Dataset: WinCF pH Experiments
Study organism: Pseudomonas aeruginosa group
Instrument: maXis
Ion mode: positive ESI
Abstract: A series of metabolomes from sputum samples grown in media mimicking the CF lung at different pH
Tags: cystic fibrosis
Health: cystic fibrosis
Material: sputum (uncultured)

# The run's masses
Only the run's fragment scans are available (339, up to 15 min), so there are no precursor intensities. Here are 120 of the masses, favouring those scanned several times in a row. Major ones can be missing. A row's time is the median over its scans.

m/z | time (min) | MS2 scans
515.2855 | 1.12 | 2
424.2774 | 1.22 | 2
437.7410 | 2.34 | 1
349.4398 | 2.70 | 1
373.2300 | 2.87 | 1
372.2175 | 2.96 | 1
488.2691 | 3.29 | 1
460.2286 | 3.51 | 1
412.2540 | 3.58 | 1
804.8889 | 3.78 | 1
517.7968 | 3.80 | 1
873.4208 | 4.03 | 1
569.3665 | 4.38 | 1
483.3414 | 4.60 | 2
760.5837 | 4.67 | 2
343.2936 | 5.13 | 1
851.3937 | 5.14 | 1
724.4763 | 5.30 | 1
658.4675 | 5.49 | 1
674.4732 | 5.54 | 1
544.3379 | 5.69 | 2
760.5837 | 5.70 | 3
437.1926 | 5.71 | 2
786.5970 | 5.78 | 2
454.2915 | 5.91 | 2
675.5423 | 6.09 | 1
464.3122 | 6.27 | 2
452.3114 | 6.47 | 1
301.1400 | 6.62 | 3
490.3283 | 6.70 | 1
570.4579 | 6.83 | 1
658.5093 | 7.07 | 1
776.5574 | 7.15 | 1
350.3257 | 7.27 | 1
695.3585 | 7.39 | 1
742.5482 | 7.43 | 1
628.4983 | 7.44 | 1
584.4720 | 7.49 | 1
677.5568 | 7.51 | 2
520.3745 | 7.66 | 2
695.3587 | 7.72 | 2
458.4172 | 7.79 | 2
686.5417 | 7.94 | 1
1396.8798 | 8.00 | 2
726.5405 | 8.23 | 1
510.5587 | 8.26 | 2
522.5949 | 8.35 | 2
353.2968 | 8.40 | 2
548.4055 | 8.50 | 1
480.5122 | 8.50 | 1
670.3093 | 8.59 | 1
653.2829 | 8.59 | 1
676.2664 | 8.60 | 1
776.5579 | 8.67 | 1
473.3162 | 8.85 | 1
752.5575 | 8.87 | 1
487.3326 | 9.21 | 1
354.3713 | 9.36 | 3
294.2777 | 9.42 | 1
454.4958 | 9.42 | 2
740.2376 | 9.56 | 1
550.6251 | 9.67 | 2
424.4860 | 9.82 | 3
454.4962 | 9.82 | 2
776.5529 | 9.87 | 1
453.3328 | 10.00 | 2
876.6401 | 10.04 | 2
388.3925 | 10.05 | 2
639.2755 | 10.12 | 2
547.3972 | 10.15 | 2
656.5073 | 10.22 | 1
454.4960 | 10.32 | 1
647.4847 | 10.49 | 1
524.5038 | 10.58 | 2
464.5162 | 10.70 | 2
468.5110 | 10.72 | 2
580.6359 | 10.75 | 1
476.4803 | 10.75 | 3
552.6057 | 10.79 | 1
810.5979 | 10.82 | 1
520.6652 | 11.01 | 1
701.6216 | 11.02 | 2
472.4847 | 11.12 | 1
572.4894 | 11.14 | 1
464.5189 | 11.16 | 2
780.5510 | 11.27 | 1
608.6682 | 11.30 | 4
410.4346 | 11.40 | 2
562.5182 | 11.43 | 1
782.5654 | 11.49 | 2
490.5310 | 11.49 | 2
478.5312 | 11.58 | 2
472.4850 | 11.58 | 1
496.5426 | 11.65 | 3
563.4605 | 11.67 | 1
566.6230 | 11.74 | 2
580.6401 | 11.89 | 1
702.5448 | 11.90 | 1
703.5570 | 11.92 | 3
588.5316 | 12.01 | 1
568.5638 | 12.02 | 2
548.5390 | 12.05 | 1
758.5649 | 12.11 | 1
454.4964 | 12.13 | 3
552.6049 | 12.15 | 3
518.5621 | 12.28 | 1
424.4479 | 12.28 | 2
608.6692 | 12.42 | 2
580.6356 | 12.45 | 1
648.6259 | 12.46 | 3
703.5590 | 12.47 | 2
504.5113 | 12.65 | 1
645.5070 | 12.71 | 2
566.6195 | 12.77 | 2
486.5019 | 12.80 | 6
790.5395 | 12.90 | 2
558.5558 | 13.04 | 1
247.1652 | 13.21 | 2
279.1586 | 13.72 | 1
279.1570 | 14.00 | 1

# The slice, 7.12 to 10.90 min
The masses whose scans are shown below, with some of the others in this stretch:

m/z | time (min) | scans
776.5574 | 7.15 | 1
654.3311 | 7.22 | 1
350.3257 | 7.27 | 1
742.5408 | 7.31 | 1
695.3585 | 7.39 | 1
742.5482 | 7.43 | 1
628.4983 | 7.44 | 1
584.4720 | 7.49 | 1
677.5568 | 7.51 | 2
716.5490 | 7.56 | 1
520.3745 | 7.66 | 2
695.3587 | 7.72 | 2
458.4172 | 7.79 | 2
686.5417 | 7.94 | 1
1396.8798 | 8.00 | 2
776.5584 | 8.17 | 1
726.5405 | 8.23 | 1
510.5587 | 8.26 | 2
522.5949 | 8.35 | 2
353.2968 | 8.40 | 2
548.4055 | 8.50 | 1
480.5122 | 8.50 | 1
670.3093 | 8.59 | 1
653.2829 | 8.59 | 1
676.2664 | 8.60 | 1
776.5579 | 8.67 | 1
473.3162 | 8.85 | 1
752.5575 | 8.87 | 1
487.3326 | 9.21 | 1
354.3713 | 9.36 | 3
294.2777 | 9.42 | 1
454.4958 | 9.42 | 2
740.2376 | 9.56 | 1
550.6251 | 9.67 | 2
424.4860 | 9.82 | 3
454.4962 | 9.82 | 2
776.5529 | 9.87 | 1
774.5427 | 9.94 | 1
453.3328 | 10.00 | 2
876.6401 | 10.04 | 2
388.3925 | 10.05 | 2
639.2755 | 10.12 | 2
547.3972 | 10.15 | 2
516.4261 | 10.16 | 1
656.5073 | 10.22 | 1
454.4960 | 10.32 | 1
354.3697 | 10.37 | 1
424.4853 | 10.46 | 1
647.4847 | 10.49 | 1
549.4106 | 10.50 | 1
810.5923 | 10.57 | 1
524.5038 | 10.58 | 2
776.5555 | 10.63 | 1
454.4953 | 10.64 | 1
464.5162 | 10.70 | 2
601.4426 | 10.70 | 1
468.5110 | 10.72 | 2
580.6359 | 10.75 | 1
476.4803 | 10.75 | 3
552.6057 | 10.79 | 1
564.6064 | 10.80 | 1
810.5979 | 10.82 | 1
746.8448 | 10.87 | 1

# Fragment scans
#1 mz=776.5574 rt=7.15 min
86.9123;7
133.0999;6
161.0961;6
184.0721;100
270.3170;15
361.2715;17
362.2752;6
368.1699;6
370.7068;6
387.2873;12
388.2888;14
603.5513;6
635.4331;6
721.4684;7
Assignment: Tentative composition C45H79NO7P+. Class: Glycerophospholipids.
Peak assignments:
161.0961 C11H13O+
184.0721 C5H15NO4P+
361.2715 C23H37O3+
387.2873 C25H39O3+

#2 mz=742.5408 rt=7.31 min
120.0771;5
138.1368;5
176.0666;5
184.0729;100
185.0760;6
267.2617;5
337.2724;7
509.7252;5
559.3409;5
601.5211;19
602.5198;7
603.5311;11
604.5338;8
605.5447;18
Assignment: Ion formula C41H77NO8P+; adduct and structure open. Class: Glycerophospholipids.
Peak assignments:
184.0729 C5H15NO4P+
337.2724 C21H37O3+
559.3409 C29H52O8P+ loss of C12H25N
601.5211 C39H69O4+ loss of C2H8NO4P
603.5311 C39H71O4+ loss of C2H6NO4P

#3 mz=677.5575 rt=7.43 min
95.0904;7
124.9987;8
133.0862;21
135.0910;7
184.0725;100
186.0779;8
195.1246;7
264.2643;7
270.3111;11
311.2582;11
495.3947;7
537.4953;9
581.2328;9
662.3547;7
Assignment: SM 32:0;O2, C37H77N2O6P, [M+H]+; sphingomyelin by its class-specific fragments.
Peak assignments:
135.0910 C8H11N2+
184.0725 C5H15NO4P+
311.2582 C19H35O3+
495.3947 C25H56N2O5P+ loss of C12H22O
537.4953 C33H65N2O3+

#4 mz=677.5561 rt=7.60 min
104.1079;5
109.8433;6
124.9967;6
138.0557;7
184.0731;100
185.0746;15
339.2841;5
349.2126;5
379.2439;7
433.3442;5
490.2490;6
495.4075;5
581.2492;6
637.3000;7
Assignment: sphingomyelin; SM 32:0;O2; C37H77N2O6P; [M+H]+.
Peak assignments:
104.1079 C5H14NO+
138.0557 C7H8NO2+
184.0731 C5H15NO4P+
433.3442 C24H50O4P+

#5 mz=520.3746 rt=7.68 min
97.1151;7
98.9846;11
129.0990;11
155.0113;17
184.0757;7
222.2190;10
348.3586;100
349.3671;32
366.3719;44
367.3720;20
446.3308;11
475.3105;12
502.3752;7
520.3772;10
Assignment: Tentative composition C27H55NO6P+. A better scan would help confirm this.

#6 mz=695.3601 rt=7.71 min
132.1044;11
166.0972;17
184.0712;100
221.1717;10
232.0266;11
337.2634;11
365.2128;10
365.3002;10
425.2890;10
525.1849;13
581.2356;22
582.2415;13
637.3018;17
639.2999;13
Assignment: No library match. Formula: undetermined. Mass differences fit C4H8 to 639.2999.

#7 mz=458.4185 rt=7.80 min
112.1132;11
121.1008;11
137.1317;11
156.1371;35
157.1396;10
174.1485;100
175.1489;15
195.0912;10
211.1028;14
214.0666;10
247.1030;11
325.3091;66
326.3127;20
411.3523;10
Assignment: Tentative composition C27H56NO4+. A better scan would help confirm this.
Peak assignments:
121.1008 C9H13+
137.1317 C10H17+
156.1371 C9H18NO+
174.1485 C9H20NO2+
325.3091 C21H41O2+ loss of C6H15NO2

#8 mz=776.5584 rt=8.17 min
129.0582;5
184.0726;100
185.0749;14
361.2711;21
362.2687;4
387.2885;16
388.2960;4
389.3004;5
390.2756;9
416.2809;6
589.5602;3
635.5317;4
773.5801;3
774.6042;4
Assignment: Tentative composition C45H79NO7P+.
Peak assignments:
184.0726 C5H15NO4P+
361.2711 C23H37O3+
387.2885 C25H39O3+
390.2756 C20H41NO4P+
416.2809 C25H38NO4+

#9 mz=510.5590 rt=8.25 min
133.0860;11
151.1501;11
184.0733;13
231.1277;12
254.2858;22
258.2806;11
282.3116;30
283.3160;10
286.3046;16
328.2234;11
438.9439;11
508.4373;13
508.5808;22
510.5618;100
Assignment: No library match. Formula: undetermined.

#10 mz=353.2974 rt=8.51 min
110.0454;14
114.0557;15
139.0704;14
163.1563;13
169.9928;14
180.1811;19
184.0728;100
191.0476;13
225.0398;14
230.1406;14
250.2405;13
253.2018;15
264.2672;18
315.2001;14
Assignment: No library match. Formula: undetermined. Low-mass fragments fit 114.0557 C5H8NO2+.

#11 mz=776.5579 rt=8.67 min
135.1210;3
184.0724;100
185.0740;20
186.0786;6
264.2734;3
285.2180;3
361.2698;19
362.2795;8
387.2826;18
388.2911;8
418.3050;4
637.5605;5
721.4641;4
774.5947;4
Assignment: Level 4: C45H79NO7P+.
Peak assignments:
184.0724 C5H15NO4P+
362.2795 C19H41NO3P+

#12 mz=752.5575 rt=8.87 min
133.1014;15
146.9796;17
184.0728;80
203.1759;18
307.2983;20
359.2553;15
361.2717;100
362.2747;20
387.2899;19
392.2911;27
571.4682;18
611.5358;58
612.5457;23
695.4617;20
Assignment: Ion formula C43H79NO7P+; adduct and structure open. Class: Glycerophospholipids.
Peak assignments:
133.1014 C10H13+
184.0728 C5H15NO4P+
307.2983 C21H39O+
359.2553 C23H35O3+
361.2717 C23H37O3+
387.2899 C25H39O3+
392.2911 C20H43NO4P+
571.4682 C37H63O4+ loss of C6H16NO3P
611.5358 C41H71O3+ loss of C2H8NO4P
612.5457 C37H75NO3P+ loss of C6H4O4

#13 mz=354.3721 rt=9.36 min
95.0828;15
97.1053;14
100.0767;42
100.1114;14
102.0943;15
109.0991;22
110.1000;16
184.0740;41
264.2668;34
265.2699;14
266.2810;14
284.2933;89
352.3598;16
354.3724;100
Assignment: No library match. Formula: undetermined. Low-mass fragments fit 100.1114 C6H14N+, 100.0767 C5H10NO+.

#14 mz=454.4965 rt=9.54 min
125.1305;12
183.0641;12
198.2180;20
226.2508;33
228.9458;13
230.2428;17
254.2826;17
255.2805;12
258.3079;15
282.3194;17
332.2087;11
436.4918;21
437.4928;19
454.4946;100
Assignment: Tentative composition C30H64NO+. A better scan would help confirm this.

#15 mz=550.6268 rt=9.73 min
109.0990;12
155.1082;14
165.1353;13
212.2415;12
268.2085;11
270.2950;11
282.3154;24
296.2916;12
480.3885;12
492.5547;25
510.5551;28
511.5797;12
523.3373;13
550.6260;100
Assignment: Tentative composition C38H80N+. Some main peaks are unassigned, so the spectrum may be mixed.

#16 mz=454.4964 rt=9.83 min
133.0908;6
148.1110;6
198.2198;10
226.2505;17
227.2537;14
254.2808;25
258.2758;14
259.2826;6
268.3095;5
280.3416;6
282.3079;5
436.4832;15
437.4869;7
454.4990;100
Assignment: Tentative composition C30H64NO+. A better scan would help confirm this.

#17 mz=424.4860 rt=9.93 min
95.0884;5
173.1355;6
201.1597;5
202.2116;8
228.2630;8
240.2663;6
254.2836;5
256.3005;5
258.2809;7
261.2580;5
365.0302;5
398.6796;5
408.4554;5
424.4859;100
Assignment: Tentative composition C29H62N+. A better scan would help confirm this.

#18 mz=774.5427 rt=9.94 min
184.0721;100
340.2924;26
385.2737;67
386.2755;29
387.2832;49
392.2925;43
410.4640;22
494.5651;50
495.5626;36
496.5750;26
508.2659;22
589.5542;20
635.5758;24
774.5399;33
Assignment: Tentative composition C45H77NO7P+. Class: Glycerophospholipids.
Peak assignments:
184.0721 C5H15NO4P+
385.2737 C25H37O3+
589.5542 C39H73O3+ loss of C6H4NO4P
635.5758 C44H75O2+ loss of CH2NO5P
774.5399 precursor

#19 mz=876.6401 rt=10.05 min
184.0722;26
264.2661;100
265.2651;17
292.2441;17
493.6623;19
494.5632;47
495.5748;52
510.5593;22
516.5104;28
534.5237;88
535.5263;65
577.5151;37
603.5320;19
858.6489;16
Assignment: Ion formula C47H90NO13+; adduct and structure open.

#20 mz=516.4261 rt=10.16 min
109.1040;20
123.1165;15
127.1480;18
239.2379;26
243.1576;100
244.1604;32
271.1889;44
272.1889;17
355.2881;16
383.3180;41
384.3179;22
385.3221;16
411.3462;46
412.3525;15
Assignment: Ion formula C29H58NO6+; adduct and structure open. Class: Glycerolipids.
Peak assignments:
123.1165 C9H15+
127.1480 C9H19+
239.2379 C16H31O+
243.1576 C13H23O4+
271.1889 C15H27O4+
383.3180 C26H41NO+•
411.3462 C25H47O4+ loss of C4H11NO2

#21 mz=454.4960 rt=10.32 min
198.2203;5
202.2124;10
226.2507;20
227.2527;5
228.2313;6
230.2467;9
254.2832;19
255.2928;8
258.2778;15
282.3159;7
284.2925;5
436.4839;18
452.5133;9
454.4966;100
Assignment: Ion formula C30H64NO+; adduct and structure open. A better scan would help confirm this.

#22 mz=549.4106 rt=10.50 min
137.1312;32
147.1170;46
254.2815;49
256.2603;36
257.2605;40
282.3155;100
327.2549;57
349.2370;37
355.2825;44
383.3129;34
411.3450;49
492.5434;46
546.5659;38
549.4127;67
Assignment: Tentative composition C31H58NaO6+. A better scan would help confirm this.

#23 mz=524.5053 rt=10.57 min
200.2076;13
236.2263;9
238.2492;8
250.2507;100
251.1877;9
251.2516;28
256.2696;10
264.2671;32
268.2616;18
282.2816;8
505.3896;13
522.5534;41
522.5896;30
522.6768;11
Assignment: Tentative composition C33H66NO3+.

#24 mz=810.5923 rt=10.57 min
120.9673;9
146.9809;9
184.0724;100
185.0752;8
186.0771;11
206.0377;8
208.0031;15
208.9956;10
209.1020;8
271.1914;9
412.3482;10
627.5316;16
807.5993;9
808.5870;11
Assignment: Tentative composition C44H86NNaO8P+. Another ion of the same compound would help confirm this.
Peak assignments:
146.9809 C2H5NaO4P+
271.1914 C15H27O4+

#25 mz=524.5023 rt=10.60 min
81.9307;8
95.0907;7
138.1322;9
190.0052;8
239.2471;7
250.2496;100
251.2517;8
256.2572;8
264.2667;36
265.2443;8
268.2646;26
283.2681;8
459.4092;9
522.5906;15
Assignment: Tentative composition C33H66NO3+. Some main peaks are unassigned, so the spectrum may be mixed.

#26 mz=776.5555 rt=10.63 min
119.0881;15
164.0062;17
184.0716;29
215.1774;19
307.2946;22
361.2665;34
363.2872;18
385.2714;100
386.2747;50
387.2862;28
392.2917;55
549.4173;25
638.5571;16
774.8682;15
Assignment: Tentative composition C45H79NO7P+. Class: Glycerophospholipids.
Peak assignments:
363.2872 C23H39O3+
392.2917 C20H43NO4P+

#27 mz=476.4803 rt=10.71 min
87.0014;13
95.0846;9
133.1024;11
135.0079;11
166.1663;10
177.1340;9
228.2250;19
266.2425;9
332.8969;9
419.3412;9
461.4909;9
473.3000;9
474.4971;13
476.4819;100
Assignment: Tentative composition C30H63NNaO+. Another ion of the same compound would help confirm this.

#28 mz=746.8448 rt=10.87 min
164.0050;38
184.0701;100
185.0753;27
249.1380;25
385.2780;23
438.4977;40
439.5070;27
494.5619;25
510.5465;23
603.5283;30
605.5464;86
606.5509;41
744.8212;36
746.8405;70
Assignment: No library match. Formula: undetermined.

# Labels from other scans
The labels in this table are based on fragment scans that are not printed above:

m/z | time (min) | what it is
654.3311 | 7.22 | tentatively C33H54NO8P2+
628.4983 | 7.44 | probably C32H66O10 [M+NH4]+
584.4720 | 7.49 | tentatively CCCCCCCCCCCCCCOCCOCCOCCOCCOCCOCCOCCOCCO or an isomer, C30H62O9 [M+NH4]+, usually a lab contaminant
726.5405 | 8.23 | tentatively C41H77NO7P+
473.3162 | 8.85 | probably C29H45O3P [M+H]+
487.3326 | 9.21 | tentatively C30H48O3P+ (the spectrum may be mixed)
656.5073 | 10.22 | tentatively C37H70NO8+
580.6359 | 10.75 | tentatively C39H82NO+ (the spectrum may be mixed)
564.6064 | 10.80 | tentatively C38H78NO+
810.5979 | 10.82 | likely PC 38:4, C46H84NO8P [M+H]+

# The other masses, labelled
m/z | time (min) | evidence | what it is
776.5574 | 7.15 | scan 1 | tentatively C45H79NO7P+
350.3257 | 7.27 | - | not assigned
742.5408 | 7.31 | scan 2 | C41H77NO8P+
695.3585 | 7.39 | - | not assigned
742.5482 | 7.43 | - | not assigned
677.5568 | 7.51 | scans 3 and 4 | SM 32:0;O2, C37H77N2O6P [M+H]+
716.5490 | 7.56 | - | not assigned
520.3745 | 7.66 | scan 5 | tentatively C27H55NO6P+
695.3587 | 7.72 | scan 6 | not assigned
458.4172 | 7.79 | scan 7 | tentatively C27H56NO4+
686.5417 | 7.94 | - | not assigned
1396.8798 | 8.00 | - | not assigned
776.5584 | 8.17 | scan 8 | tentatively C45H79NO7P+
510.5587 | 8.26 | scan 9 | not assigned
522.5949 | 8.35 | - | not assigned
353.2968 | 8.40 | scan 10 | not assigned
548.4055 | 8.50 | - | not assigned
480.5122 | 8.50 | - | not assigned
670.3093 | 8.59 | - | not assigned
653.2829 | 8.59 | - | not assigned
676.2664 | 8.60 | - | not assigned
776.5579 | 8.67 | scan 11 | C45H79NO7P+
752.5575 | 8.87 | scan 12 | C43H79NO7P+
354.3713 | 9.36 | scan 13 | not assigned
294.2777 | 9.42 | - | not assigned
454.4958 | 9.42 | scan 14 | tentatively C30H64NO+
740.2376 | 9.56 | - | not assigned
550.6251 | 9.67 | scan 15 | tentatively C38H80N+ (the spectrum may be mixed)
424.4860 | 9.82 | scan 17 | tentatively C29H62N+
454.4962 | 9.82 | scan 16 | tentatively C30H64NO+
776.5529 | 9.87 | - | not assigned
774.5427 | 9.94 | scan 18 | tentatively C45H77NO7P+
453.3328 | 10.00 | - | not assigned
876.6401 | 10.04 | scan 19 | probably C47H90NO13+
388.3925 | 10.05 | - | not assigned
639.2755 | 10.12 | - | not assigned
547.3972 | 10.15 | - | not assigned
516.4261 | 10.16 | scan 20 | C29H58NO6+
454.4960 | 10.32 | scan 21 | probably C30H64NO+
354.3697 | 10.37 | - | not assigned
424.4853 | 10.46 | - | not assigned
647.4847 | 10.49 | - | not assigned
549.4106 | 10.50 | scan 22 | tentatively C31H58NaO6+
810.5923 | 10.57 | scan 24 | tentatively C44H86NNaO8P+
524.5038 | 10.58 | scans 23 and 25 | tentatively C33H66NO3+
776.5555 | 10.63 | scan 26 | tentatively C45H79NO7P+
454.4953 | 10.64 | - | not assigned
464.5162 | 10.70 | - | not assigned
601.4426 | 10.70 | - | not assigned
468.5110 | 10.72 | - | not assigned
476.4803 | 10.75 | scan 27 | tentatively C30H63NNaO+
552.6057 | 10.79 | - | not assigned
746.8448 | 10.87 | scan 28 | not assigned